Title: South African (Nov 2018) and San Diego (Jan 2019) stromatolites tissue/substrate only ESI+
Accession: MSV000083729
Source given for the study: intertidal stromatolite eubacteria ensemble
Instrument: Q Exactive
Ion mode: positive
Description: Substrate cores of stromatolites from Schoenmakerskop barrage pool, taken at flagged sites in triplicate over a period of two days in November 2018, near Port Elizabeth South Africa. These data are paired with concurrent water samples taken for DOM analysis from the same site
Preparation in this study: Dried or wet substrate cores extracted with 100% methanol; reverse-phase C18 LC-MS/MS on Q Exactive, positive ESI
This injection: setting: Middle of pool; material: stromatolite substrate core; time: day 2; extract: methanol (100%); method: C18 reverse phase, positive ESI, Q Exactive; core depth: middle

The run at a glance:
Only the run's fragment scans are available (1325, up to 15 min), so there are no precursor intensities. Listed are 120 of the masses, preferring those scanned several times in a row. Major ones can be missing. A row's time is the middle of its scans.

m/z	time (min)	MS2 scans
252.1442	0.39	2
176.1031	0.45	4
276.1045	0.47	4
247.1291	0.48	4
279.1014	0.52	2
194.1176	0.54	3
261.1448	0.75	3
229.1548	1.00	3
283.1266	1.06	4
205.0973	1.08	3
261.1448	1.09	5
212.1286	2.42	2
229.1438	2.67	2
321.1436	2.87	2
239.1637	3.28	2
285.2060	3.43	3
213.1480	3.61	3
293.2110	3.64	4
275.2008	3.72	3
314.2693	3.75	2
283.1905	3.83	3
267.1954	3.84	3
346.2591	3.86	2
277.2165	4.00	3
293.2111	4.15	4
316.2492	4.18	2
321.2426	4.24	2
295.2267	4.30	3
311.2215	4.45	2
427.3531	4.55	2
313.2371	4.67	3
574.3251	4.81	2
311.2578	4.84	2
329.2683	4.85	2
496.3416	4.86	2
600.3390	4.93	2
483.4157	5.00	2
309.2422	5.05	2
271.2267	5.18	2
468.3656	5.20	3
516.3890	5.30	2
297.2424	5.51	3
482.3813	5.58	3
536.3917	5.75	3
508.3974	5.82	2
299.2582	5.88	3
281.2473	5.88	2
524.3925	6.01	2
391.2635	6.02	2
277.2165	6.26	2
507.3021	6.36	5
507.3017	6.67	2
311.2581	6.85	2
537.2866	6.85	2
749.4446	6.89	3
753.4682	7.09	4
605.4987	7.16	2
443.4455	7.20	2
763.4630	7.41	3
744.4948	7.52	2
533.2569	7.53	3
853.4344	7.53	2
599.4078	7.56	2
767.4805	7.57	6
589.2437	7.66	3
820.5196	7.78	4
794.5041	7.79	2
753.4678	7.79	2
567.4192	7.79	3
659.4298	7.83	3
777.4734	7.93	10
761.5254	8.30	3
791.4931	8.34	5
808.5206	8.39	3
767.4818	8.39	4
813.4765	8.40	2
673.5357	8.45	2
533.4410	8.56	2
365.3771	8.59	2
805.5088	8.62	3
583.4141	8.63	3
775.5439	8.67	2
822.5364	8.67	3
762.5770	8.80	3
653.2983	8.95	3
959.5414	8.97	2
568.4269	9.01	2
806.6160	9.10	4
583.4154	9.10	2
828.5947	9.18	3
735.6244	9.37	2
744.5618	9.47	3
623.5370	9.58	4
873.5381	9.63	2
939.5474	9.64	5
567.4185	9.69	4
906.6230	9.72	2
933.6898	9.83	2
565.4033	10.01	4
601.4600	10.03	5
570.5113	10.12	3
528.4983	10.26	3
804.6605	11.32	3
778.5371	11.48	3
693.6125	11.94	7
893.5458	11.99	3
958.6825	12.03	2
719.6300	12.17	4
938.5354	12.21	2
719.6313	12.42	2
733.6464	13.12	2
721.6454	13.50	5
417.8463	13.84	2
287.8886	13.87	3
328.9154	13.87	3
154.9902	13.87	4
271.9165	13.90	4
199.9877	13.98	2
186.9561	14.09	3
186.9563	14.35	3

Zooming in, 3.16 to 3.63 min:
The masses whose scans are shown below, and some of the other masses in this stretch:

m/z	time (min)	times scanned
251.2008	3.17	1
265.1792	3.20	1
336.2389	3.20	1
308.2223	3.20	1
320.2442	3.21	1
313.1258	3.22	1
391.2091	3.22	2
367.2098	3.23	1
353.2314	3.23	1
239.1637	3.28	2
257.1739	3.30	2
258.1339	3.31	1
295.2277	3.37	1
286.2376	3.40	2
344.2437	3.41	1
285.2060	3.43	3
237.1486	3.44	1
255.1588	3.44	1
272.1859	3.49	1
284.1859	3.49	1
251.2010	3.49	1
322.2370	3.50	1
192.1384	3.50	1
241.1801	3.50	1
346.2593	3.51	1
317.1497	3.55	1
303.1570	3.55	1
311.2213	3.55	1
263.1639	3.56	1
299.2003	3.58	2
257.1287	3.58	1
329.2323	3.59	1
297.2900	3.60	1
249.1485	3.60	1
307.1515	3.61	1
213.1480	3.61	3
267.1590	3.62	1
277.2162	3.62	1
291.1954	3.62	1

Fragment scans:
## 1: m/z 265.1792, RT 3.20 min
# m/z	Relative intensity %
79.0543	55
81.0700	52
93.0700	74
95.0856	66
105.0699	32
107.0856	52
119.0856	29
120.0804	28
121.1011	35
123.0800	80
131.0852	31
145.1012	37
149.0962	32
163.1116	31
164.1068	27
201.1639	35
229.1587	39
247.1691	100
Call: Precursor ion composition C16H25O3+; no structure assigned.
Peaks: 247.1691: C16H23O2+; 229.1587: C16H21O+; 201.1639: C15H21+; 163.1116: C11H15O+; 149.0962: C10H13O+; 145.1012: C11H13+; 131.0852: C10H11+; 123.0800: C8H11O+; 121.1011: C9H13+; 119.0856: C9H11+; 107.0856: C8H11+; 105.0699: C8H9+; 95.0856: C7H11+; 93.0700: C7H9+; 81.0700: C6H9+; 79.0543: C6H7+

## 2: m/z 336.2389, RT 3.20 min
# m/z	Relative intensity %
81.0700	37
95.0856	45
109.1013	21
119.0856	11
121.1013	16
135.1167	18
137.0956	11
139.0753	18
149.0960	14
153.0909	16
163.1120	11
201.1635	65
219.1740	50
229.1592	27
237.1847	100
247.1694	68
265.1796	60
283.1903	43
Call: Ion C16H34NO6+, likely [M+NH4]+ of C16H30O6; structure open.
Ranked candidates for C16H30O6 [M+NH4]+: 7,8-dihydroxyhexadecanedioic acid, O=C(O)CCCCCCCC(O)C(O)CCCCCC(=O)O 0.14; something else 0.86
Peaks: 283.1903: C16H27O4+; 265.1796: C16H25O3+; 247.1694: C16H23O2+; 237.1847: C15H25O2+; 219.1740: C15H23O+; 201.1635: C15H21+; 163.1120: C11H15O+; 153.0909: C9H13O2+; 149.0960: C10H13O+; 139.0753: C8H11O2+; 137.0956: C9H13O+; 135.1167: C10H15+; 121.1013: C9H13+; 119.0856: C9H11+; 109.1013: C8H13+; 95.0856: C7H11+; 81.0700: C6H9+

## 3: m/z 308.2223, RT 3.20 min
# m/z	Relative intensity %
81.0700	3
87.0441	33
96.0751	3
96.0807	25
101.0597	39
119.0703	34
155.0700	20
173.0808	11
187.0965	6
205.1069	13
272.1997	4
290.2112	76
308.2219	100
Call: Ion C18H30NO3+, likely [M+H]+ of C18H29NO3; structure open.
Peaks: 308.2219: C18H30NO3+ precursor; 290.2112: C18H28NO2+; 272.1997: C18H26NO+; 155.0700: C8H11O3+; 119.0703: C5H11O3+; 101.0597: C5H9O2+; 96.0807: C6H10N+; 87.0441: C4H7O2+

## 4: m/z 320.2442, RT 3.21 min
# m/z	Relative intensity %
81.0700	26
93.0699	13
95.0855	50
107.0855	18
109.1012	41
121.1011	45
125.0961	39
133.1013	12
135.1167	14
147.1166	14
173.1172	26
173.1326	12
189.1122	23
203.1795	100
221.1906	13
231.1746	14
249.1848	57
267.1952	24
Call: Ion formula probably C16H34NO5+.
Peaks: 267.1952: C16H27O3+; 249.1848: C16H25O2+; 231.1746: C16H23O+; 221.1906: C15H25O+; 203.1795: C15H23+; 189.1122: C9H17O4+; 173.1326: C13H17+; 173.1172: C9H17O3+; 147.1166: C11H15+; 135.1167: C10H15+; 133.1013: C10H13+; 125.0961: C8H13O+; 121.1011: C9H13+; 109.1012: C8H13+; 107.0855: C8H11+; 95.0855: C7H11+; 93.0699: C7H9+; 81.0700: C6H9+

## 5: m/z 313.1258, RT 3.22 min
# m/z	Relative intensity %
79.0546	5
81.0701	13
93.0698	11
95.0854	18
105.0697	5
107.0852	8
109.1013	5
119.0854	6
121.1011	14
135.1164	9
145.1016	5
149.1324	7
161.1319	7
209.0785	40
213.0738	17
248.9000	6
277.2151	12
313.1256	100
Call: Ion C13H22NaO7+, likely [M+Na]+ of C13H22O7; structure open. Another ion of the same compound would help confirm this.
Peaks: 313.1256: C13H22NaO7+ precursor; 213.0738: C8H14NaO5+; 209.0785: C9H14NaO4+; 161.1319: C12H17+; 149.1324: C11H17+; 145.1016: C11H13+; 135.1164: C10H15+; 121.1011: C9H13+; 119.0854: C9H11+; 109.1013: C8H13+; 107.0852: C8H11+; 105.0697: C8H9+; 95.0854: C7H11+; 93.0698: C7H9+; 81.0701: C6H9+; 79.0546: C6H7+

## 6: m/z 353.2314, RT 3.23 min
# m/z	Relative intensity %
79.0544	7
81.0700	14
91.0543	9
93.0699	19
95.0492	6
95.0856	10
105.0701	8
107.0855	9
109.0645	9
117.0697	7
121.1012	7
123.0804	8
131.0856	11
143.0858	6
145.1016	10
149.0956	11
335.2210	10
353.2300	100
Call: The ion is C20H33O5+.
Peaks: 353.2300: C20H33O5+ precursor; 335.2210: C20H31O4+; 149.0956: C10H13O+; 145.1016: C11H13+; 143.0858: C11H11+; 131.0856: C10H11+; 123.0804: C8H11O+; 121.1012: C9H13+; 117.0697: C9H9+; 109.0645: C7H9O+; 107.0855: C8H11+; 105.0701: C8H9+; 95.0856: C7H11+; 95.0492: C6H7O+; 93.0699: C7H9+; 91.0543: C7H7+; 81.0700: C6H9+; 79.0544: C6H7+

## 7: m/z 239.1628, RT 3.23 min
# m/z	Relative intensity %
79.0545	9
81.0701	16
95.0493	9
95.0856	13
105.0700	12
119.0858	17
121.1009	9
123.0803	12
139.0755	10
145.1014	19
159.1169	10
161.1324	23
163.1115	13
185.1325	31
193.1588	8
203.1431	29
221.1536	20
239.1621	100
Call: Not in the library, but it fragments like 7-methylidene-10-oxo-4-propan-2-ylundec-5-enoic acid (C=C(C=CC(CCC(=O)O)C(C)C)CCC(C)=O) offset by -14.0157 = -CH2. So [M+H]+ of C14H22O3. The link is tentative.
Peaks: 239.1621: C14H23O3+ precursor; 221.1536: C14H21O2+; 203.1431: C14H19O+; 193.1588: C13H21O+; 185.1325: C14H17+; 163.1115: C11H15O+; 161.1324: C12H17+; 159.1169: C12H15+; 145.1014: C11H13+; 139.0755: C8H11O2+; 123.0803: C8H11O+; 121.1009: C9H13+; 119.0858: C9H11+; 105.0700: C8H9+; 95.0856: C7H11+; 95.0493: C6H7O+; 81.0701: C6H9+; 79.0545: C6H7+

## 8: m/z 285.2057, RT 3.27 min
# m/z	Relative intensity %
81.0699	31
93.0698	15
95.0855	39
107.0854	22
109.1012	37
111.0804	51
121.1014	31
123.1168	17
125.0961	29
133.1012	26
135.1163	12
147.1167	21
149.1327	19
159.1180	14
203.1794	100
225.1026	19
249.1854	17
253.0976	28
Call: Ion C16H29O4+, likely [M+H]+ of C16H28O4; structure open.
Peaks: 249.1854: C16H25O2+; 203.1794: C15H23+; 149.1327: C11H17+; 147.1167: C11H15+; 135.1163: C10H15+; 133.1012: C10H13+; 125.0961: C8H13O+; 123.1168: C9H15+; 121.1014: C9H13+; 111.0804: C7H11O+; 109.1012: C8H13+; 107.0854: C8H11+; 95.0855: C7H11+; 93.0698: C7H9+; 81.0699: C6H9+

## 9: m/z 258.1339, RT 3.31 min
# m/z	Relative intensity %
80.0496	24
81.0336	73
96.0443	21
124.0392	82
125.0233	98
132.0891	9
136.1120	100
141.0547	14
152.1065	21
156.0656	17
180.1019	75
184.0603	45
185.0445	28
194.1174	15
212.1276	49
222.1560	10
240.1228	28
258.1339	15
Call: Ion C12H20NO5+, likely [M+H]+ of C12H19NO5; structure open.
Peaks: 258.1339: C12H20NO5+ precursor; 240.1228: C12H18NO4+; 212.1276: C11H18NO3+; 194.1174: C11H16NO2+; 185.0445: C8H9O5+; 184.0603: C8H10NO4+; 180.1019: C10H14NO2+; 156.0656: C7H10NO3+; 152.1065: C9H14NO+; 141.0547: C7H9O3+; 136.1120: C9H14N+; 125.0233: C6H5O3+; 124.0392: C6H6NO2+; 96.0443: C5H6NO+; 81.0336: C5H5O+; 80.0496: C5H6N+

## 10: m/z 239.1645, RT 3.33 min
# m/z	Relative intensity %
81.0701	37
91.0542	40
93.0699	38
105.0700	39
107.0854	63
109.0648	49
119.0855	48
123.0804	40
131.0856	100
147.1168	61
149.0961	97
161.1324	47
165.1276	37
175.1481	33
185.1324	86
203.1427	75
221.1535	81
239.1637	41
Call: The ion is C14H23O3+.
Peaks: 239.1637: C14H23O3+ precursor; 221.1535: C14H21O2+; 203.1427: C14H19O+; 185.1324: C14H17+; 175.1481: C13H19+; 165.1276: C11H17O+; 161.1324: C12H17+; 149.0961: C10H13O+; 147.1168: C11H15+; 131.0856: C10H11+; 123.0804: C8H11O+; 119.0855: C9H11+; 109.0648: C7H9O+; 107.0854: C8H11+; 105.0700: C8H9+; 93.0699: C7H9+; 91.0542: C7H7+; 81.0701: C6H9+

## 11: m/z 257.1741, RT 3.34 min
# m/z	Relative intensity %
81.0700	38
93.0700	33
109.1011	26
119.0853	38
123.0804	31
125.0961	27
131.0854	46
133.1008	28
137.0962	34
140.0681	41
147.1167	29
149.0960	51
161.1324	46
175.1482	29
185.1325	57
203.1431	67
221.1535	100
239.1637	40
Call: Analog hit: FA 18:2;O3 | [M+H-H2O]+ | delta -54.0470 | -C4H6. That gives C14H25O4+. Treat the relationship as a lead only.
Peaks: 239.1637: C14H23O3+; 221.1535: C14H21O2+; 203.1431: C14H19O+; 185.1325: C14H17+; 175.1482: C13H19+; 161.1324: C12H17+; 147.1167: C11H15+; 137.0962: C9H13O+; 133.1008: C10H13+; 131.0854: C10H11+; 125.0961: C8H13O+; 123.0804: C8H11O+; 119.0853: C9H11+; 109.1011: C8H13+; 93.0700: C7H9+; 81.0700: C6H9+

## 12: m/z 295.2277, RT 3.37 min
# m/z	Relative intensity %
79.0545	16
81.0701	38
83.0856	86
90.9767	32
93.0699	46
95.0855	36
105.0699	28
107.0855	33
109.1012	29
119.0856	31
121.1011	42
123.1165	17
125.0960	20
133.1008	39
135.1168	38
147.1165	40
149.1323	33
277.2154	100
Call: The ion is C18H31O3+.
Peaks: 277.2154: C18H29O2+; 149.1323: C11H17+; 147.1165: C11H15+; 135.1168: C10H15+; 133.1008: C10H13+; 125.0960: C8H13O+; 123.1165: C9H15+; 121.1011: C9H13+; 119.0856: C9H11+; 109.1012: C8H13+; 107.0855: C8H11+; 105.0699: C8H9+; 95.0855: C7H11+; 93.0699: C7H9+; 83.0856: C6H11+; 81.0701: C6H9+; 79.0545: C6H7+

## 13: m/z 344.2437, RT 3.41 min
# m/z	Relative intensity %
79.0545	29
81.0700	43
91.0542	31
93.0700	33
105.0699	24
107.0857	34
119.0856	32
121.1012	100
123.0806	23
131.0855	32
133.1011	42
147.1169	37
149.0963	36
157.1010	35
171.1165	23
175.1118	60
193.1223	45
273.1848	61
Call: Ion C18H34NO5+, likely [M+NH4]+ of C18H30O5; structure open.
Peaks: 273.1848: C18H25O2+; 175.1118: C12H15O+; 171.1165: C13H15+; 157.1010: C12H13+; 149.0963: C10H13O+; 147.1169: C11H15+; 133.1011: C10H13+; 131.0855: C10H11+; 123.0806: C8H11O+; 121.1012: C9H13+; 119.0856: C9H11+; 107.0857: C8H11+; 105.0699: C8H9+; 93.0700: C7H9+; 91.0542: C7H7+; 81.0700: C6H9+; 79.0545: C6H7+

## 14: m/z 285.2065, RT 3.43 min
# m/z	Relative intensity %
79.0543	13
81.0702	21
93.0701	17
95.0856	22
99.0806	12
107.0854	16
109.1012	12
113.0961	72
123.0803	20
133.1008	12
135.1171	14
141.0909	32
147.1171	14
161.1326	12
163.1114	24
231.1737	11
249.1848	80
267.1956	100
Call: Ion C16H29O4+, likely [M+H]+ of C16H28O4; structure open.
Peaks: 267.1956: C16H27O3+; 249.1848: C16H25O2+; 231.1737: C16H23O+; 147.1171: C11H15+; 141.0909: C8H13O2+; 135.1171: C10H15+; 133.1008: C10H13+; 123.0803: C8H11O+; 113.0961: C7H13O+; 109.1012: C8H13+; 107.0854: C8H11+; 99.0806: C6H11O+; 95.0856: C7H11+; 93.0701: C7H9+; 81.0702: C6H9+; 79.0543: C6H7+

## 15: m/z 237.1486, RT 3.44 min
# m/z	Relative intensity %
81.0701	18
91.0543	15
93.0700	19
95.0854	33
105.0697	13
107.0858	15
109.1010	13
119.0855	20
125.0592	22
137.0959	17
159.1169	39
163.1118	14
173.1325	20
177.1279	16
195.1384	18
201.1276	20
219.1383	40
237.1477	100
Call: The ion is C14H21O3+.
Peaks: 237.1477: C14H21O3+ precursor; 219.1383: C14H19O2+; 201.1276: C14H17O+; 195.1384: C12H19O2+; 177.1279: C12H17O+; 173.1325: C13H17+; 163.1118: C11H15O+; 159.1169: C12H15+; 137.0959: C9H13O+; 125.0592: C7H9O2+; 119.0855: C9H11+; 109.1010: C8H13+; 107.0858: C8H11+; 105.0697: C8H9+; 95.0854: C7H11+; 93.0700: C7H9+; 91.0543: C7H7+; 81.0701: C6H9+

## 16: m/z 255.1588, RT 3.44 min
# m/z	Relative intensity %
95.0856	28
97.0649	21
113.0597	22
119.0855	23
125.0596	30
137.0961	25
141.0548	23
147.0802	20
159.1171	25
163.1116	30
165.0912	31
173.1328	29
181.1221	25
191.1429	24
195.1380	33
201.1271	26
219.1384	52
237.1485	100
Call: The ion is C14H23O4+.
Peaks: 237.1485: C14H21O3+; 219.1384: C14H19O2+; 201.1271: C14H17O+; 195.1380: C12H19O2+; 191.1429: C13H19O+; 181.1221: C11H17O2+; 173.1328: C13H17+; 165.0912: C10H13O2+; 163.1116: C11H15O+; 159.1171: C12H15+; 141.0548: C7H9O3+; 137.0961: C9H13O+; 125.0596: C7H9O2+; 119.0855: C9H11+; 113.0597: C6H9O2+; 97.0649: C6H9O+; 95.0856: C7H11+

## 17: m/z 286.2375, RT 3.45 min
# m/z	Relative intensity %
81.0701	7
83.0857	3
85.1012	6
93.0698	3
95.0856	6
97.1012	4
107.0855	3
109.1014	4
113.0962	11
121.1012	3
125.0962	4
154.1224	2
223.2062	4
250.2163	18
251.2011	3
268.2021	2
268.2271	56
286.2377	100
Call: [M+H]+ of C16H31NO3; a weak lead is Gly-C14:0, CCCCCCCCCCCCCC(=O)NCC(=O)O or something close to it.
Peaks: 286.2377: C16H32NO3+ precursor; 268.2271: C16H30NO2+; 251.2011: C16H27O2+; 250.2163: C16H28NO+; 223.2062: C15H27O+; 125.0962: C8H13O+; 121.1012: C9H13+; 113.0962: C7H13O+; 109.1014: C8H13+; 107.0855: C8H11+; 97.1012: C7H13+; 95.0856: C7H11+; 93.0698: C7H9+; 85.1012: C6H13+; 83.0857: C6H11+; 81.0701: C6H9+

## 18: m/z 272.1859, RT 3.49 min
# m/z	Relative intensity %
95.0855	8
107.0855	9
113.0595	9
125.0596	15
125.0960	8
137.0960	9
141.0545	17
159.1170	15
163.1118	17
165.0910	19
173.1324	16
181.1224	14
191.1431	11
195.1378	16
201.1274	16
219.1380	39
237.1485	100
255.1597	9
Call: Ion C14H26NO4+, likely [M+NH4]+ of C14H22O4; structure open.
Peaks: 255.1597: C14H23O4+; 237.1485: C14H21O3+; 219.1380: C14H19O2+; 201.1274: C14H17O+; 195.1378: C12H19O2+; 191.1431: C13H19O+; 181.1224: C11H17O2+; 173.1324: C13H17+; 163.1118: C11H15O+; 159.1170: C12H15+; 141.0545: C7H9O3+; 137.0960: C9H13O+; 125.0960: C8H13O+; 125.0596: C7H9O2+; 113.0595: C6H9O2+; 107.0855: C8H11+; 95.0855: C7H11+

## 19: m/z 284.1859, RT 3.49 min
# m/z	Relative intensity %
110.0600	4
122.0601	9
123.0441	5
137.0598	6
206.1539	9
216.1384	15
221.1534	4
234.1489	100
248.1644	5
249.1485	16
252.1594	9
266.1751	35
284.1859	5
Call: The ion is C15H26NO4+.
Peaks: 284.1859: C15H26NO4+ precursor; 266.1751: C15H24NO3+; 252.1594: C14H22NO3+; 249.1485: C15H21O3+; 248.1644: C15H22NO2+; 234.1489: C14H20NO2+; 216.1384: C14H18NO+; 206.1539: C13H20NO+; 137.0598: C8H9O2+; 123.0441: C7H7O2+; 122.0601: C7H8NO+; 110.0600: C6H8NO+

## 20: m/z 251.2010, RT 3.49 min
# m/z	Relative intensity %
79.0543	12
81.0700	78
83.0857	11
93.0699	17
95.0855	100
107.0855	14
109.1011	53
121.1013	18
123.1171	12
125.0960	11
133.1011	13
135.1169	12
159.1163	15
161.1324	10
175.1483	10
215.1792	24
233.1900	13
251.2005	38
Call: The ion is C16H27O2+.
Peaks: 251.2005: C16H27O2+ precursor; 233.1900: C16H25O+; 215.1792: C16H23+; 175.1483: C13H19+; 161.1324: C12H17+; 135.1169: C10H15+; 133.1011: C10H13+; 125.0960: C8H13O+; 123.1171: C9H15+; 121.1013: C9H13+; 109.1011: C8H13+; 107.0855: C8H11+; 95.0855: C7H11+; 93.0699: C7H9+; 83.0857: C6H11+; 81.0700: C6H9+; 79.0543: C6H7+

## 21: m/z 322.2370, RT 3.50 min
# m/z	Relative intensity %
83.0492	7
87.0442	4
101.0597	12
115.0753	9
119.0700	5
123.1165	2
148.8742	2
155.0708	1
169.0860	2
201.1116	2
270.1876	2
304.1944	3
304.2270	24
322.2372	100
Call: The ion is C19H32NO3+.
Ranked candidates for C19H31NO3 [M+H]+: CCCCCCCCCCCCNc1cc(C(=O)O)ccc1O 0.13; CC(O)CC1CCC23C(=O)CC4CC(C)CC(O)C42CCCN13 0.03; CCCCCCCCC1CCCc2[nH]c(CO)c(OC)c(=O)c21 0.03; CCCCCCCCC1CCC(O)c2[nH]c(C)c(OC)c(=O)c21 0.03; something else 0.78
Peaks: 322.2372: C19H32NO3+ precursor; 304.2270: C19H30NO2+; 169.0860: C9H13O3+; 155.0708: C8H11O3+; 123.1165: C9H15+; 119.0700: C5H11O3+; 115.0753: C6H11O2+; 101.0597: C5H9O2+; 87.0442: C4H7O2+; 83.0492: C5H7O+

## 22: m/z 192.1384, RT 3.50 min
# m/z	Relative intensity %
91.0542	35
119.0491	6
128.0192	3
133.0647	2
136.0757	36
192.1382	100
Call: The ion is C12H18NO+.
Peaks: 192.1382: C12H18NO+ precursor; 136.0757: C8H10NO+; 133.0647: C9H9O+; 119.0491: C8H7O+; 91.0542: C7H7+

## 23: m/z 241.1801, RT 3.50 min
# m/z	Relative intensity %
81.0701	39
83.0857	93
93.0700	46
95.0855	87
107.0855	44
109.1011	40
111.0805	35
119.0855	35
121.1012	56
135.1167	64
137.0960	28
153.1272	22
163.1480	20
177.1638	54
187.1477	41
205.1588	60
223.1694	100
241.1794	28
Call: Ion C14H25O3+, likely [M+H]+ of C14H24O3; structure open.
Peaks: 241.1794: C14H25O3+ precursor; 223.1694: C14H23O2+; 205.1588: C14H21O+; 187.1477: C14H19+; 177.1638: C13H21+; 163.1480: C12H19+; 153.1272: C10H17O+; 137.0960: C9H13O+; 135.1167: C10H15+; 121.1012: C9H13+; 119.0855: C9H11+; 111.0805: C7H11O+; 109.1011: C8H13+; 107.0855: C8H11+; 95.0855: C7H11+; 93.0700: C7H9+; 83.0857: C6H11+; 81.0701: C6H9+

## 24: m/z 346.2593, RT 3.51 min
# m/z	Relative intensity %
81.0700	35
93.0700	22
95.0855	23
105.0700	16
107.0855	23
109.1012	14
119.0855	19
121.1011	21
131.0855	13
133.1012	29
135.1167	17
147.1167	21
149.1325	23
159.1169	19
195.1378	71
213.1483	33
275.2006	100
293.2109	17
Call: Ion C18H36NO5+, likely [M+NH4]+ of C18H32O5; structure open. Likely class: Fatty Acyls.
Peaks: 293.2109: C18H29O3+; 275.2006: C18H27O2+; 213.1483: C12H21O3+; 159.1169: C12H15+; 149.1325: C11H17+; 147.1167: C11H15+; 135.1167: C10H15+; 133.1012: C10H13+; 131.0855: C10H11+; 121.1011: C9H13+; 119.0855: C9H11+; 109.1012: C8H13+; 107.0855: C8H11+; 105.0700: C8H9+; 95.0855: C7H11+; 93.0700: C7H9+; 81.0700: C6H9+

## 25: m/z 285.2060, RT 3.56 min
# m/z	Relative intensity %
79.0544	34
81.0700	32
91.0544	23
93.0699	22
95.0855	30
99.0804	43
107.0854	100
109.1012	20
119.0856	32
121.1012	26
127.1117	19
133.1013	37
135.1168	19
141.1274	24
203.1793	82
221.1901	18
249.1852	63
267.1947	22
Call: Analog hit: FA 18:2;O3 | [M+H-H2O]+ | delta -26.0157 | -C2H2. That gives C16H29O4+. The formula is firmer than the structure.
Peaks: 267.1947: C16H27O3+; 249.1852: C16H25O2+; 203.1793: C15H23+; 135.1168: C10H15+; 133.1013: C10H13+; 121.1012: C9H13+; 119.0856: C9H11+; 109.1012: C8H13+; 107.0854: C8H11+; 99.0804: C6H11O+; 95.0855: C7H11+; 93.0699: C7H9+; 91.0544: C7H7+; 81.0700: C6H9+; 79.0544: C6H7+

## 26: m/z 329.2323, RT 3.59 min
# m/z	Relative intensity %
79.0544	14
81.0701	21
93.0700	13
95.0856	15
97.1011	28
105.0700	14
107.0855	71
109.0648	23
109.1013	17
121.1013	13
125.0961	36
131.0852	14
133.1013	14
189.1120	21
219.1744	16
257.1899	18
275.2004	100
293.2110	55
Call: Comes out with scan 24, and together they fit one molecule, C18H32O5, as [M+NH4]+ there and [M+H]+ here. A weak lead: FA 18:2;O3, C18H32O5, [M+H]+.
Peaks: 293.2110: C18H29O3+; 275.2004: C18H27O2+; 257.1899: C18H25O+; 219.1744: C15H23O+; 189.1120: C9H17O4+; 133.1013: C10H13+; 131.0852: C10H11+; 125.0961: C8H13O+; 121.1013: C9H13+; 109.1013: C8H13+; 109.0648: C7H9O+; 107.0855: C8H11+; 105.0700: C8H9+; 97.1011: C7H13+; 95.0856: C7H11+; 93.0700: C7H9+; 81.0701: C6H9+; 79.0544: C6H7+

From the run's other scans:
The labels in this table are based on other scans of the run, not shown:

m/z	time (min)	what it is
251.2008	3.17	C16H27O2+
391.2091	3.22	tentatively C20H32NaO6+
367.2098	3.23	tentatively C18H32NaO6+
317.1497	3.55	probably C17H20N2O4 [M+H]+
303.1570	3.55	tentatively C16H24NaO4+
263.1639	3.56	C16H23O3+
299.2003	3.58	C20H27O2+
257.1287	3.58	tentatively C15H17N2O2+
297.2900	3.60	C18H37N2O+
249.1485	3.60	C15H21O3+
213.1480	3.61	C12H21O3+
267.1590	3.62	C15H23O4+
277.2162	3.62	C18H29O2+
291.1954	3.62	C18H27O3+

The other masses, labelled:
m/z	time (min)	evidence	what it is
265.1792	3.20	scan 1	C16H25O3+
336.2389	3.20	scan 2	probably C16H30O6 [M+NH4]+
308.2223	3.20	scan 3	probably C18H29NO3 [M+H]+
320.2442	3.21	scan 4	tentatively C16H34NO5+
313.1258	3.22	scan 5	probably C13H22O7 [M+Na]+
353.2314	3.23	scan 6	C20H33O5+
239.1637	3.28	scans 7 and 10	probably C14H22O3 [M+H]+
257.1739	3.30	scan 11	C14H25O4+
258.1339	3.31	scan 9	probably C12H19NO5 [M+H]+
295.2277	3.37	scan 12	C18H31O3+
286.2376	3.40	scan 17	tentatively Gly-C14:0 or an isomer, C16H31NO3 [M+H]+
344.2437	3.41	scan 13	probably C18H30O5 [M+NH4]+
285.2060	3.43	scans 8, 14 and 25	probably C16H28O4 [M+H]+
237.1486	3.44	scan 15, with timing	probably [M+H-H2O]+ of the molecule that gives 272.1859 (C14H22O4)
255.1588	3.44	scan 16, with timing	probably [M+H]+ of the molecule that gives 272.1859 (C14H22O4)
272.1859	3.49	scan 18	probably C14H22O4 [M+NH4]+
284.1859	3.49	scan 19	C15H26NO4+
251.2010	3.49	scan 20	C16H27O2+
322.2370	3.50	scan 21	C19H32NO3+
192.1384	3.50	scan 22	C12H18NO+
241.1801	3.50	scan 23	probably C14H24O3 [M+H]+
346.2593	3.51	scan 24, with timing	probably [M+NH4]+ of the molecule that gives 329.2323 (tentatively FA 18:2;O3)
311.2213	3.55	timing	probably [M+H-H2O]+ of the molecule that gives 329.2323 (tentatively FA 18:2;O3)
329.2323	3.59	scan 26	tentatively FA 18:2;O3, C18H32O5 [M+H]+
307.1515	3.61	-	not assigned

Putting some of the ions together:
- At 3.49 min, 3 masses probably come from one molecule, C14H22O4: 272.1859 [M+NH4]+, 255.1588 [M+H]+ and 237.1486 [M+H-H2O]+.
- At 3.59 min, 3 masses probably come from one molecule, tentatively FA 18:2;O3 (C18H32O5): 329.2323 [M+H]+, 346.2593 [M+NH4]+ and 311.2213 [M+H-H2O]+.